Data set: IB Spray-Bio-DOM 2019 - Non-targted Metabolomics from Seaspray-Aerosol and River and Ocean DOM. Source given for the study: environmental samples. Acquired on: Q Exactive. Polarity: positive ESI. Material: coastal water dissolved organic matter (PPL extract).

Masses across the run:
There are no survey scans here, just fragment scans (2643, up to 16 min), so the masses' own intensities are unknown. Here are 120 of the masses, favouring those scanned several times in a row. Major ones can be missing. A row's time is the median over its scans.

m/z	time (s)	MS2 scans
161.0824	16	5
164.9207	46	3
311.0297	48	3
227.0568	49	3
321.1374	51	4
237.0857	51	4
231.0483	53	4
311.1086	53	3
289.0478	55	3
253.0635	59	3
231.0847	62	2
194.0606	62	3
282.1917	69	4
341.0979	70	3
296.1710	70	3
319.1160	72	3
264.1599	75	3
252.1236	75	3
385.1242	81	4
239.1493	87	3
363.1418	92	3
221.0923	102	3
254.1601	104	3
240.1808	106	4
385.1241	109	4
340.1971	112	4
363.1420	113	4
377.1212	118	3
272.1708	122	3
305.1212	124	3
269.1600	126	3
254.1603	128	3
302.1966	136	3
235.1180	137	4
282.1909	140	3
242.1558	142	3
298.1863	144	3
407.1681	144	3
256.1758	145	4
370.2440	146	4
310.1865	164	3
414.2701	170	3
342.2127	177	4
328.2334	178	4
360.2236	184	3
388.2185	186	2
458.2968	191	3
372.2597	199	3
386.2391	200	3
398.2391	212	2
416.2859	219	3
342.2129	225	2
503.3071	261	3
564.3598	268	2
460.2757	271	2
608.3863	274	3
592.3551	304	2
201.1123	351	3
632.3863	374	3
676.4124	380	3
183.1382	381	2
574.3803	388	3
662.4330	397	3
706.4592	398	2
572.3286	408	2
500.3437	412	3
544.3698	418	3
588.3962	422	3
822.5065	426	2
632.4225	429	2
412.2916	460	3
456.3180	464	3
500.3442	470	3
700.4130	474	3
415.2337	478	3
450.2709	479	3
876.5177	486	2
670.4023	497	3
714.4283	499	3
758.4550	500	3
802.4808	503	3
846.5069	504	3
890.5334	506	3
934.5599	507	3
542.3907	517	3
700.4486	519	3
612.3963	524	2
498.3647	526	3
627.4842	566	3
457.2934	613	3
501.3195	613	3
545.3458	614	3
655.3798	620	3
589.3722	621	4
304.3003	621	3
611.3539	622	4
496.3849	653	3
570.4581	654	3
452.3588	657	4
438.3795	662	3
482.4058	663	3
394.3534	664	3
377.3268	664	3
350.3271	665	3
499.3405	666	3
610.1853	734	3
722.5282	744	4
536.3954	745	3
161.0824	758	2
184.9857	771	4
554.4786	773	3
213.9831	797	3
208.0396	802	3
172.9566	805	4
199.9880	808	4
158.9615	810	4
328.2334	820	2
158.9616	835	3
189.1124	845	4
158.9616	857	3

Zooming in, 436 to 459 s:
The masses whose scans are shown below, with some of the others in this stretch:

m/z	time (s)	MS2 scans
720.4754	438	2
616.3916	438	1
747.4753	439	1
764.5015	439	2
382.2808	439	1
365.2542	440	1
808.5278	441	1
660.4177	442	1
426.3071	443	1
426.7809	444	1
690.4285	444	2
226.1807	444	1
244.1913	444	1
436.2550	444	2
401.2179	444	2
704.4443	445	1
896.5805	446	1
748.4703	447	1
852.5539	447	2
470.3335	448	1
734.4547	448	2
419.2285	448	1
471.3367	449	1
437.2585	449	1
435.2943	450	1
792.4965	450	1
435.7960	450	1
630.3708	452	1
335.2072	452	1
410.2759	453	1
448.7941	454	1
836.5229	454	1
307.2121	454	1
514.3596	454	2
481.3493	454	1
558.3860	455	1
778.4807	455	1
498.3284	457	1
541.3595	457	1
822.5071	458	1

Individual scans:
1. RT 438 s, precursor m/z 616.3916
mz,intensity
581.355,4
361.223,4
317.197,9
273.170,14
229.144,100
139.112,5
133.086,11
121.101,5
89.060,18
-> Ion C28H58NO13+, likely [M+NH4]+ of C28H54O13; structure open.
Chance of each structure for C28H54O13 [M+NH4]+:
9% O=C(CCCCCCCCC(=O)OCCOCCOCCOCCOCCO)OCCOCCOCCOCCO (in silico)
7% O=C(O)CCCCCCCCC(=O)OCCOCCOCCOCCOCCOCCOCCOCCOCCO (in silico)
84% not listed
Fragment ions:
89.060 C4H9O2+
121.101 C9H13+
139.112 C9H15O+
229.144 C12H21O4+
273.170 C14H25O5+
317.197 C16H29O6+

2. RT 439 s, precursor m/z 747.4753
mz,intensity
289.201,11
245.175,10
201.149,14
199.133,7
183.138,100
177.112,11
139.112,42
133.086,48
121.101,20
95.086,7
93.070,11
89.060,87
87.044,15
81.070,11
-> Best ion formula, uncertain: C35H71O16+. Another ion of the same compound would help confirm this.
Fragment ions:
81.070 C6H9+
87.044 C4H7O2+
89.060 C4H9O2+
93.070 C7H9+
95.086 C7H11+
121.101 C9H13+
139.112 C9H15O+
183.138 C11H19O2+
199.133 C11H19O3+
201.149 C11H21O3+
245.175 C13H25O4+
289.201 C15H29O5+

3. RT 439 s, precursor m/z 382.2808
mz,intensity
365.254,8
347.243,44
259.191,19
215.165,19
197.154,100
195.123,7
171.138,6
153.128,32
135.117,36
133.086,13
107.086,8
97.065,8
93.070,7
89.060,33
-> Tentatively O=C(CCCCCCCCCO)OCCOCCOCCOCCO or a related isomer (C18H36O7, [M+NH4]+).
Chance of each structure for C18H36O7 [M+NH4]+:
37% O=C(CCCCCCCCCO)OCCOCCOCCOCCO
63% not listed
Fragment ions:
89.060 C4H9O2+
93.070 C7H9+
97.065 C6H9O+
107.086 C8H11+
135.117 C10H15+
153.128 C10H17O+
171.138 C10H19O2+
195.123 C8H19O5+
197.154 C12H21O2+
347.243 C18H35O6+ (H2O + NH3 lost)
365.254 C18H37O7+ (NH3 lost)

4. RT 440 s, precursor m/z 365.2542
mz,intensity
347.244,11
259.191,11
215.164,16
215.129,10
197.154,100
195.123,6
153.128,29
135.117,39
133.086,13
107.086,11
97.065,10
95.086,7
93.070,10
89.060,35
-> Comes out with scan 3, and the two masses fit one molecule, C18H36O7, as [M+NH4]+ there and [M+H]+ here. So this ion is probably C18H37O7+.
Chance of each structure for C18H36O7 [M+H]+:
32% O=C(CCCCCCCCCO)OCCOCCOCCOCCO
68% not listed
Fragment ions:
89.060 C4H9O2+
93.070 C7H9+
95.086 C7H11+
97.065 C6H9O+
107.086 C8H11+
135.117 C10H15+
153.128 C10H17O+
195.123 C8H19O5+
197.154 C12H21O2+
215.164 C12H23O3+
259.191 C14H27O4+
347.244 C18H35O6+ (H2O lost)

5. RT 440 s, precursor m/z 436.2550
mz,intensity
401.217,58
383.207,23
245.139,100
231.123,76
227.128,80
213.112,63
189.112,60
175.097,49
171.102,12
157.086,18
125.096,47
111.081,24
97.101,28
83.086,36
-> Best ion formula, uncertain: C20H38NO9+.
Fragment ions:
83.086 C6H11+
97.101 C7H13+
111.081 C7H11O+
125.096 C8H13O+
157.086 C8H13O3+
171.102 C9H15O3+
175.097 C8H15O4+
189.112 C9H17O4+
213.112 C11H17O4+
227.128 C12H19O4+
231.123 C11H19O5+
245.139 C12H21O5+
383.207 C20H31O7+ (2 H2O + NH3 lost)
401.217 C20H33O8+ (H2O + NH3 lost)

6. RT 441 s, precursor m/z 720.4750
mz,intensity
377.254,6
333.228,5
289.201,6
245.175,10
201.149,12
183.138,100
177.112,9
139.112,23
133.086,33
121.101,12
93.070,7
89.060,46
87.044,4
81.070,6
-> Ion C33H70NO15+, likely [M+NH4]+ of C33H66O15; structure open.
Fragment ions:
81.070 C6H9+
87.044 C4H7O2+
89.060 C4H9O2+
93.070 C7H9+
121.101 C9H13+
139.112 C9H15O+
183.138 C11H19O2+
201.149 C11H21O3+
245.175 C13H25O4+
289.201 C15H29O5+
333.228 C17H33O6+
377.254 C19H37O7+

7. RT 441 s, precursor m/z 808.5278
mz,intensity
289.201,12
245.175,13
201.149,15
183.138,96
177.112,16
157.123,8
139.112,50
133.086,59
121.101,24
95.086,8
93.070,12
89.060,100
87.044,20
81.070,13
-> Ion C37H78NO17+, likely [M+NH4]+ of C37H74O17; structure open.
Fragment ions:
81.070 C6H9+
87.044 C4H7O2+
89.060 C4H9O2+
93.070 C7H9+
95.086 C7H11+
121.101 C9H13+
139.112 C9H15O+
157.123 C9H17O2+
183.138 C11H19O2+
201.149 C11H21O3+
245.175 C13H25O4+
289.201 C15H29O5+

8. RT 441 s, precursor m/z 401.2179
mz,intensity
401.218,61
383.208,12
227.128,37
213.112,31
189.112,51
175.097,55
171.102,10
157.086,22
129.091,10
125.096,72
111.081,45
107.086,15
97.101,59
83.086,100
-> Best ion formula, uncertain: C20H33O8+.
Fragment ions:
83.086 C6H11+
97.101 C7H13+
107.086 C8H11+
111.081 C7H11O+
125.096 C8H13O+
129.091 C7H13O2+
157.086 C8H13O3+
171.102 C9H15O3+
175.097 C8H15O4+
189.112 C9H17O4+
213.112 C11H17O4+
227.128 C12H19O4+
383.208 C20H31O7+ (H2O lost)
401.218 C20H33O8+ precursor

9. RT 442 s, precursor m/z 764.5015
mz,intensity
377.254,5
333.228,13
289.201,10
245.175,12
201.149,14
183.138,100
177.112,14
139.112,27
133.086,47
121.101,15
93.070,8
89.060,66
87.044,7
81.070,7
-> Ion C35H74NO16+, likely [M+NH4]+ of C35H70O16; structure open.
Fragment ions:
81.070 C6H9+
87.044 C4H7O2+
89.060 C4H9O2+
93.070 C7H9+
121.101 C9H13+
139.112 C9H15O+
183.138 C11H19O2+
201.149 C11H21O3+
245.175 C13H25O4+
289.201 C15H29O5+
333.228 C17H33O6+
377.254 C19H37O7+

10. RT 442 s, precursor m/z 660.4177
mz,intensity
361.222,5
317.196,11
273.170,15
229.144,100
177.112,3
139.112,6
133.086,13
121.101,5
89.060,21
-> Ion C30H62NO14+, likely [M+NH4]+ of C30H58O14; structure open.
Chance of each structure for C30H58O14 [M+NH4]+:
11% O=C(CCCCCCCCC(=O)OCCOCCOCCOCCOCCO)OCCOCCOCCOCCOCCO (in silico)
5% O=C(O)CCCCCCCCC(=O)OCCOCCOCCOCCOCCOCCOCCOCCOCCOCCO (in silico)
84% not listed
Fragment ions:
89.060 C4H9O2+
121.101 C9H13+
139.112 C9H15O+
229.144 C12H21O4+
273.170 C14H25O5+
317.196 C16H29O6+
361.222 C18H33O7+

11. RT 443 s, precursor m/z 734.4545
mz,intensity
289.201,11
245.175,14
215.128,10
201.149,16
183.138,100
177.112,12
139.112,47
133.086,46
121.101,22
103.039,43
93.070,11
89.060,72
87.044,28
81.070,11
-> Best ion formula, uncertain: C33H68NO16+. Another ion of the same compound would help confirm this.
Fragment ions:
81.070 C6H9+
87.044 C4H7O2+
89.060 C4H9O2+
93.070 C7H9+
103.039 C4H7O3+
121.101 C9H13+
139.112 C9H15O+
183.138 C11H19O2+
201.149 C11H21O3+
215.128 C11H19O4+
245.175 C13H25O4+
289.201 C15H29O5+

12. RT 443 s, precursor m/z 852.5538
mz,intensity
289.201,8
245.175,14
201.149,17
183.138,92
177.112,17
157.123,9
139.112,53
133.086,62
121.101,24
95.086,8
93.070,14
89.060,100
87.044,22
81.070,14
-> By mass alone: 157.123 C9H17O2+, 139.112 C9H15O+, 121.101 C9H13+, 95.086 C7H11+, 93.070 C7H9+, 89.060 C4H9O2+, 87.044 C4H7O2+, 81.070 C6H9+. Commonly read as 89.060 (polyethylene glycol unit), though other structures fit.

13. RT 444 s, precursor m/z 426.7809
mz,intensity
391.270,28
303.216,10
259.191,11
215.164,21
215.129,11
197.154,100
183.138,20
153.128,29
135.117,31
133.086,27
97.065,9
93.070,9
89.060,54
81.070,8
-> By mass alone: 153.128 C10H17O+, 135.117 C10H15+, 97.065 C6H9O+, 93.070 C7H9+, 89.060 C4H9O2+, 81.070 C6H9+. Commonly read as 89.060 (polyethylene glycol unit), though other structures fit.

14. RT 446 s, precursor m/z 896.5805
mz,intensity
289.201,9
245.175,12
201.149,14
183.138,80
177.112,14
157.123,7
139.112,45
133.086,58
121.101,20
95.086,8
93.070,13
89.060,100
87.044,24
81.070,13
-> By mass alone: 157.123 C9H17O2+, 139.112 C9H15O+, 121.101 C9H13+, 95.086 C7H11+, 93.070 C7H9+, 89.060 C4H9O2+, 87.044 C4H7O2+, 81.070 C6H9+. Commonly read as 89.060 (polyethylene glycol unit), though other structures fit.

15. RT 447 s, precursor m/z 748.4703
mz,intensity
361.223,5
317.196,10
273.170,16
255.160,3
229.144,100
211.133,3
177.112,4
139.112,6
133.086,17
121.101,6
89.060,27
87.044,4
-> Ion C34H70NO16+, likely [M+NH4]+ of C34H66O16; structure open.
Chance of each structure for C34H66O16 [M+NH4]+:
9% O=C(O)CCCCCCCCC(=O)OCCOCCOCCOCCOCCOCCOCCOCCOCCOCCOCCOCCO (in silico)
7% O=C(CCCCCCCCC(=O)OCCOCCOCCOCCOCCOCCO)OCCOCCOCCOCCOCCOCCO (in silico)
84% not listed
Fragment ions:
89.060 C4H9O2+
121.101 C9H13+
139.112 C9H15O+
229.144 C12H21O4+
273.170 C14H25O5+
317.196 C16H29O6+
361.223 C18H33O7+

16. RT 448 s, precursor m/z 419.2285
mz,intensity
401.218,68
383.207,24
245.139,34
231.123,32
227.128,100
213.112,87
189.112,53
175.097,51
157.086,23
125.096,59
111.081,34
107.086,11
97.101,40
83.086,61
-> Best ion formula, uncertain: C20H35O9+.
Fragment ions:
83.086 C6H11+
97.101 C7H13+
107.086 C8H11+
111.081 C7H11O+
125.096 C8H13O+
157.086 C8H13O3+
175.097 C8H15O4+
189.112 C9H17O4+
213.112 C11H17O4+
227.128 C12H19O4+
231.123 C11H19O5+
245.139 C12H21O5+
383.207 C20H31O7+ (2 H2O lost)
401.218 C20H33O8+ (H2O lost)

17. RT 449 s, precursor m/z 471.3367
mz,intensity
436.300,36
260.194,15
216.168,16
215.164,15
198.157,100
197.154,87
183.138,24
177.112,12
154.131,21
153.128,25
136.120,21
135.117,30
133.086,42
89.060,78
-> Ion C22H48NO9+, likely [M+NH4]+ of C22H44O9; structure open. The selected precursor is its M+1 isotope peak.

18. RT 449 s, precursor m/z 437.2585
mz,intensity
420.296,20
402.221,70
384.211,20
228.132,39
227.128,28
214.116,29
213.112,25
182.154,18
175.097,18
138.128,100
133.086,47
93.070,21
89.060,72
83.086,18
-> Best ion formula, uncertain: C20H38NO9+. The selected precursor is its M+1 isotope peak.

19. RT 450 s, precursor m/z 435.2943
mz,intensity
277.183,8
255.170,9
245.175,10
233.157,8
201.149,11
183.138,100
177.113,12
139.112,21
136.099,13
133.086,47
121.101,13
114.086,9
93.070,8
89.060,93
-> Best ion formula, uncertain: C22H43O8+. Another ion of the same compound would help confirm this.
Fragment ions:
89.060 C4H9O2+
93.070 C7H9+
121.101 C9H13+
139.112 C9H15O+
183.138 C11H19O2+
201.149 C11H21O3+
245.175 C13H25O4+

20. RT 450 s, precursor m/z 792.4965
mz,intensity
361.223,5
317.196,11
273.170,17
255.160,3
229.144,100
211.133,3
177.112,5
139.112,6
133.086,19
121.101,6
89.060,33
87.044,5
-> Ion C36H74NO17+, likely [M+NH4]+ of C36H70O17; structure open.
Chance of each structure for C36H70O17 [M+NH4]+:
10% O=C(O)CCCCCCCCC(=O)OCCOCCOCCOCCOCCOCCOCCOCCOCCOCCOCCOCCOCCO (in silico)
90% not listed
Fragment ions:
87.044 C4H7O2+
89.060 C4H9O2+
121.101 C9H13+
139.112 C9H15O+
229.144 C12H21O4+
273.170 C14H25O5+
317.196 C16H29O6+
361.223 C18H33O7+

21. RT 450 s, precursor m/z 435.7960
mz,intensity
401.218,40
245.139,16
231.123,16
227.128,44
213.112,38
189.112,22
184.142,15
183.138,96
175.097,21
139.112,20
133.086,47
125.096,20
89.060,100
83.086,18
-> By mass alone: 139.112 C9H15O+, 125.096 C8H13O+, 89.060 C4H9O2+, 83.086 C6H11+. Commonly read as 89.060 (polyethylene glycol unit), though other structures fit.

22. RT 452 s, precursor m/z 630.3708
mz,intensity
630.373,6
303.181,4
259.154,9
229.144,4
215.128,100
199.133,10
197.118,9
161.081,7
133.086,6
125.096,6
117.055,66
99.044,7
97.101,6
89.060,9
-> Ion C28H56NO14+, likely [M+NH4]+ of C28H52O14; structure open. Class: Carboxylic acids and derivatives.
Chance of each structure for C28H52O14 [M+NH4]+:
13% COC(=O)COCCOCCOCCOCCOCCOCCOCCOCCOC(=O)CCCCCCCC(=O)O (in silico)
87% not listed
Fragment ions:
89.060 C4H9O2+
97.101 C7H13+
99.044 C5H7O2+
117.055 C5H9O3+
125.096 C8H13O+
161.081 C7H13O4+
197.118 C11H17O3+
199.133 C11H19O3+
215.128 C11H19O4+
229.144 C12H21O4+
259.154 C13H23O5+
630.373 C28H56NO14+ precursor

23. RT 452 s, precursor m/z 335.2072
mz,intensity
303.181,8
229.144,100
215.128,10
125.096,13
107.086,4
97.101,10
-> Tentatively O=C(O)CCCCCCCCC(=O)OCCOCCOCCO or a related isomer (C16H30O7, [M+H]+).
Chance of each structure for C16H30O7 [M+H]+:
37% O=C(O)CCCCCCCCC(=O)OCCOCCOCCO
6% COC(=O)CCCCCCCC(=O)OCCOCCOCCO (in silico)
57% not listed
Fragment ions:
97.101 C7H13+
125.096 C8H13O+
215.128 C11H19O4+
229.144 C12H21O4+
303.181 C15H27O6+ (CH4O lost)

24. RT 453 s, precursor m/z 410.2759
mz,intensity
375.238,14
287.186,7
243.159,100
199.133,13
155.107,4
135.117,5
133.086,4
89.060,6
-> Ion C19H40NO8+, likely [M+NH4]+ of C19H36O8; structure open. Much of the strong signal is not assigned to this ion.

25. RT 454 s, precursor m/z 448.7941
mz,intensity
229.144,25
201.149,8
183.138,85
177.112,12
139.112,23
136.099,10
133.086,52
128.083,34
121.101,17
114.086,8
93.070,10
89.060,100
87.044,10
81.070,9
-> By mass alone: 139.112 C9H15O+, 121.101 C9H13+, 93.070 C7H9+, 89.060 C4H9O2+, 87.044 C4H7O2+, 81.070 C6H9+. Commonly read as 89.060 (polyethylene glycol unit), though other structures fit.

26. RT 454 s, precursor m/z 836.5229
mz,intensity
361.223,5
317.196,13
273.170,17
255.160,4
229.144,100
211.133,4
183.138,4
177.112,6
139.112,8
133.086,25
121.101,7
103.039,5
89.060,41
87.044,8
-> Ion C38H78NO18+, likely [M+NH4]+ of C38H74O18; structure open.
Chance of each structure for C38H74O18 [M+NH4]+:
9% O=C(O)CCCCCCCCC(=O)OCCOCCOCCOCCOCCOCCOCCOCCOCCOCCOCCOCCOCCOCCO (in silico)
4% O=C(CCCCCCCCC(=O)OCCOCCOCCOCCOCCOCCOCCO)OCCOCCOCCOCCOCCOCCOCCO (in silico)
87% not listed
Fragment ions:
87.044 C4H7O2+
89.060 C4H9O2+
103.039 C4H7O3+
121.101 C9H13+
139.112 C9H15O+
183.138 C11H19O2+
229.144 C12H21O4+
273.170 C14H25O5+
317.196 C16H29O6+
361.223 C18H33O7+

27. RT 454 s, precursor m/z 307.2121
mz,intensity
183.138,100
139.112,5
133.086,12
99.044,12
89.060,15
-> Ion C15H31O6+, likely [M+H]+ of C15H30O6; structure open. Much of the strong signal is not assigned to this ion.

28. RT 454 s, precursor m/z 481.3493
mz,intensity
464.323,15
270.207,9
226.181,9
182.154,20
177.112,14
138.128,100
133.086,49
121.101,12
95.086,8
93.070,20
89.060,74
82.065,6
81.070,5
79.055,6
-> Precursor loses NH3 to 464.323. Tentative formulas, best first: C23H49N2O8+, score 0.60. Under C23H49N2O8+: peaks explained: 464.323 C23H46NO8+, 226.181 C13H24NO2+, 182.154 C11H20NO+, 138.128 C9H16N+, 121.101 C9H13+, 95.086 C7H11+, 93.070 C7H9+, 89.060 C4H9O2+, 82.065 C5H8N+, 81.070 C6H9+, 79.055 C6H7+.

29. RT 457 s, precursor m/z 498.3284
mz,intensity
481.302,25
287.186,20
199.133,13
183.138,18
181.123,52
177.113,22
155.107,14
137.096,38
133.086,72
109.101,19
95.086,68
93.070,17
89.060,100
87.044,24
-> Ion C23H48NO10+, likely [M+NH4]+ of C23H44O10; structure open.
Fragment ions:
87.044 C4H7O2+
89.060 C4H9O2+
93.070 C7H9+
95.086 C7H11+
109.101 C8H13+
137.096 C9H13O+
155.107 C9H15O2+
181.123 C11H17O2+
183.138 C11H19O2+
199.133 C11H19O3+
481.302 C23H45O10+ (NH3 lost)

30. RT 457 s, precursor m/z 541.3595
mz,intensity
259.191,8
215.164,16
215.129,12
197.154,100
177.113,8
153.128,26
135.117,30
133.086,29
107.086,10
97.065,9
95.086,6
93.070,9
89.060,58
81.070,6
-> Composition C26H53O11+; not identified further. Another ion of the same compound would help confirm this.
Fragment ions:
81.070 C6H9+
89.060 C4H9O2+
93.070 C7H9+
95.086 C7H11+
97.065 C6H9O+
107.086 C8H11+
135.117 C10H15+
153.128 C10H17O+
197.154 C12H21O2+
215.129 C11H19O4+
215.164 C12H23O3+
259.191 C14H27O4+

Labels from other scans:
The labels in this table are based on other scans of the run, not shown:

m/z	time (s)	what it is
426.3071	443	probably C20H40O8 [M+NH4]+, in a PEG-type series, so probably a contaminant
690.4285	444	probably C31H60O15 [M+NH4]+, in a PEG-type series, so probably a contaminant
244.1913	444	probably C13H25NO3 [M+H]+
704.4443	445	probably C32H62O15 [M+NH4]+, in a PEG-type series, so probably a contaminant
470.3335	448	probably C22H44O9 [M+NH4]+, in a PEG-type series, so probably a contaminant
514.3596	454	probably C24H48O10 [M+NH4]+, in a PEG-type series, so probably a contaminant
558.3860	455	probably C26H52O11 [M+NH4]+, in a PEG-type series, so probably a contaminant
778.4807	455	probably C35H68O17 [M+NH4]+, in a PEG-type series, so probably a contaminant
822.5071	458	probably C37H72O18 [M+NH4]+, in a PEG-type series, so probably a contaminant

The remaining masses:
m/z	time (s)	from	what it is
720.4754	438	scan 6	probably C33H66O15 [M+NH4]+, in a PEG-type series, so probably a contaminant
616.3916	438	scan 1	probably C28H54O13 [M+NH4]+, in a PEG-type series, so probably a contaminant
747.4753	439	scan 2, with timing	probably [M+H]+ of the molecule that gives 764.5015 (C35H70O16), in a PEG-type series, so probably a contaminant
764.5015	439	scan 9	probably C35H70O16 [M+NH4]+, in a PEG-type series, so probably a contaminant
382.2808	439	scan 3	tentatively O=C(CCCCCCCCCO)OCCOCCOCCOCCO or an isomer, C18H36O7 [M+NH4]+, usually a lab contaminant
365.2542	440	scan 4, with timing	probably [M+H]+ of the molecule that gives 382.2808 (tentatively O=C(CCCCCCCCCO)OCCOCCOCCOCCO or an isomer), usually a lab contaminant
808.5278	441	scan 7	probably C37H74O17 [M+NH4]+, in a PEG-type series, so probably a contaminant
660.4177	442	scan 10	probably C30H58O14 [M+NH4]+, in a PEG-type series, so probably a contaminant
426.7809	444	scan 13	unknown
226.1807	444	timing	probably [M+H-H2O]+ of the molecule that gives 244.1913 (C13H25NO3)
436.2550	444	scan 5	tentatively C20H38NO9+
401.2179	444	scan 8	tentatively C20H33O8+
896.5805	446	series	probably an ethoxylated polymer, one of a series 44.026 Da apart in neutral mass
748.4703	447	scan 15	probably C34H66O16 [M+NH4]+, in a PEG-type series, so probably a contaminant
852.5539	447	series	probably an ethoxylated polymer, one of a series 44.026 Da apart in neutral mass
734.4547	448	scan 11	tentatively C33H68NO16+, in a PEG-type series, so probably a contaminant
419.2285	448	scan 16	tentatively C20H35O9+
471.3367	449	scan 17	perhaps an isotope peak of C22H48NO9+
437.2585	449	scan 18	perhaps an isotope peak of C20H38NO9+
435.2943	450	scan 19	tentatively C22H43O8+
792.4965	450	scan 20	probably C36H70O17 [M+NH4]+, in a PEG-type series, so probably a contaminant
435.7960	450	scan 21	unknown
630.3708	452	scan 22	probably C28H52O14 [M+NH4]+
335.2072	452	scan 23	tentatively O=C(O)CCCCCCCCC(=O)OCCOCCOCCO or an isomer, C16H30O7 [M+H]+, usually a lab contaminant
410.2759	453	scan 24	probably C19H36O8 [M+NH4]+ (the spectrum may be mixed)
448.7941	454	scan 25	unknown
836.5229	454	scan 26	probably C38H74O18 [M+NH4]+, in a PEG-type series, so probably a contaminant
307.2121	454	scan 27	probably C15H30O6 [M+H]+ (the spectrum may be mixed)
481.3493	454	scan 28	unknown
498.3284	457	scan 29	probably C23H44O10 [M+NH4]+, in a PEG-type series, so probably a contaminant
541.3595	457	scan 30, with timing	probably [M+H]+ of the molecule that gives 558.3860 (C26H52O11), in a PEG-type series, so probably a contaminant

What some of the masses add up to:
- At 439 s, 2 masses probably come from one molecule, C35H70O16, in a PEG-type series, so probably a contaminant: 764.5015 [M+NH4]+ and 747.4753 [M+H]+.
- At 439 s, 2 masses probably come from one molecule, tentatively O=C(CCCCCCCCCO)OCCOCCOCCOCCO or an isomer (C18H36O7), usually a lab contaminant: 382.2808 [M+NH4]+ and 365.2542 [M+H]+.
- At 444 s, 2 masses probably come from one molecule, C13H25NO3: 244.1913 [M+H]+ and 226.1807 [M+H-H2O]+.
- At 455 s, 2 masses probably come from one molecule, C26H52O11, in a PEG-type series, so probably a contaminant: 558.3860 [M+NH4]+ and 541.3595 [M+H]+.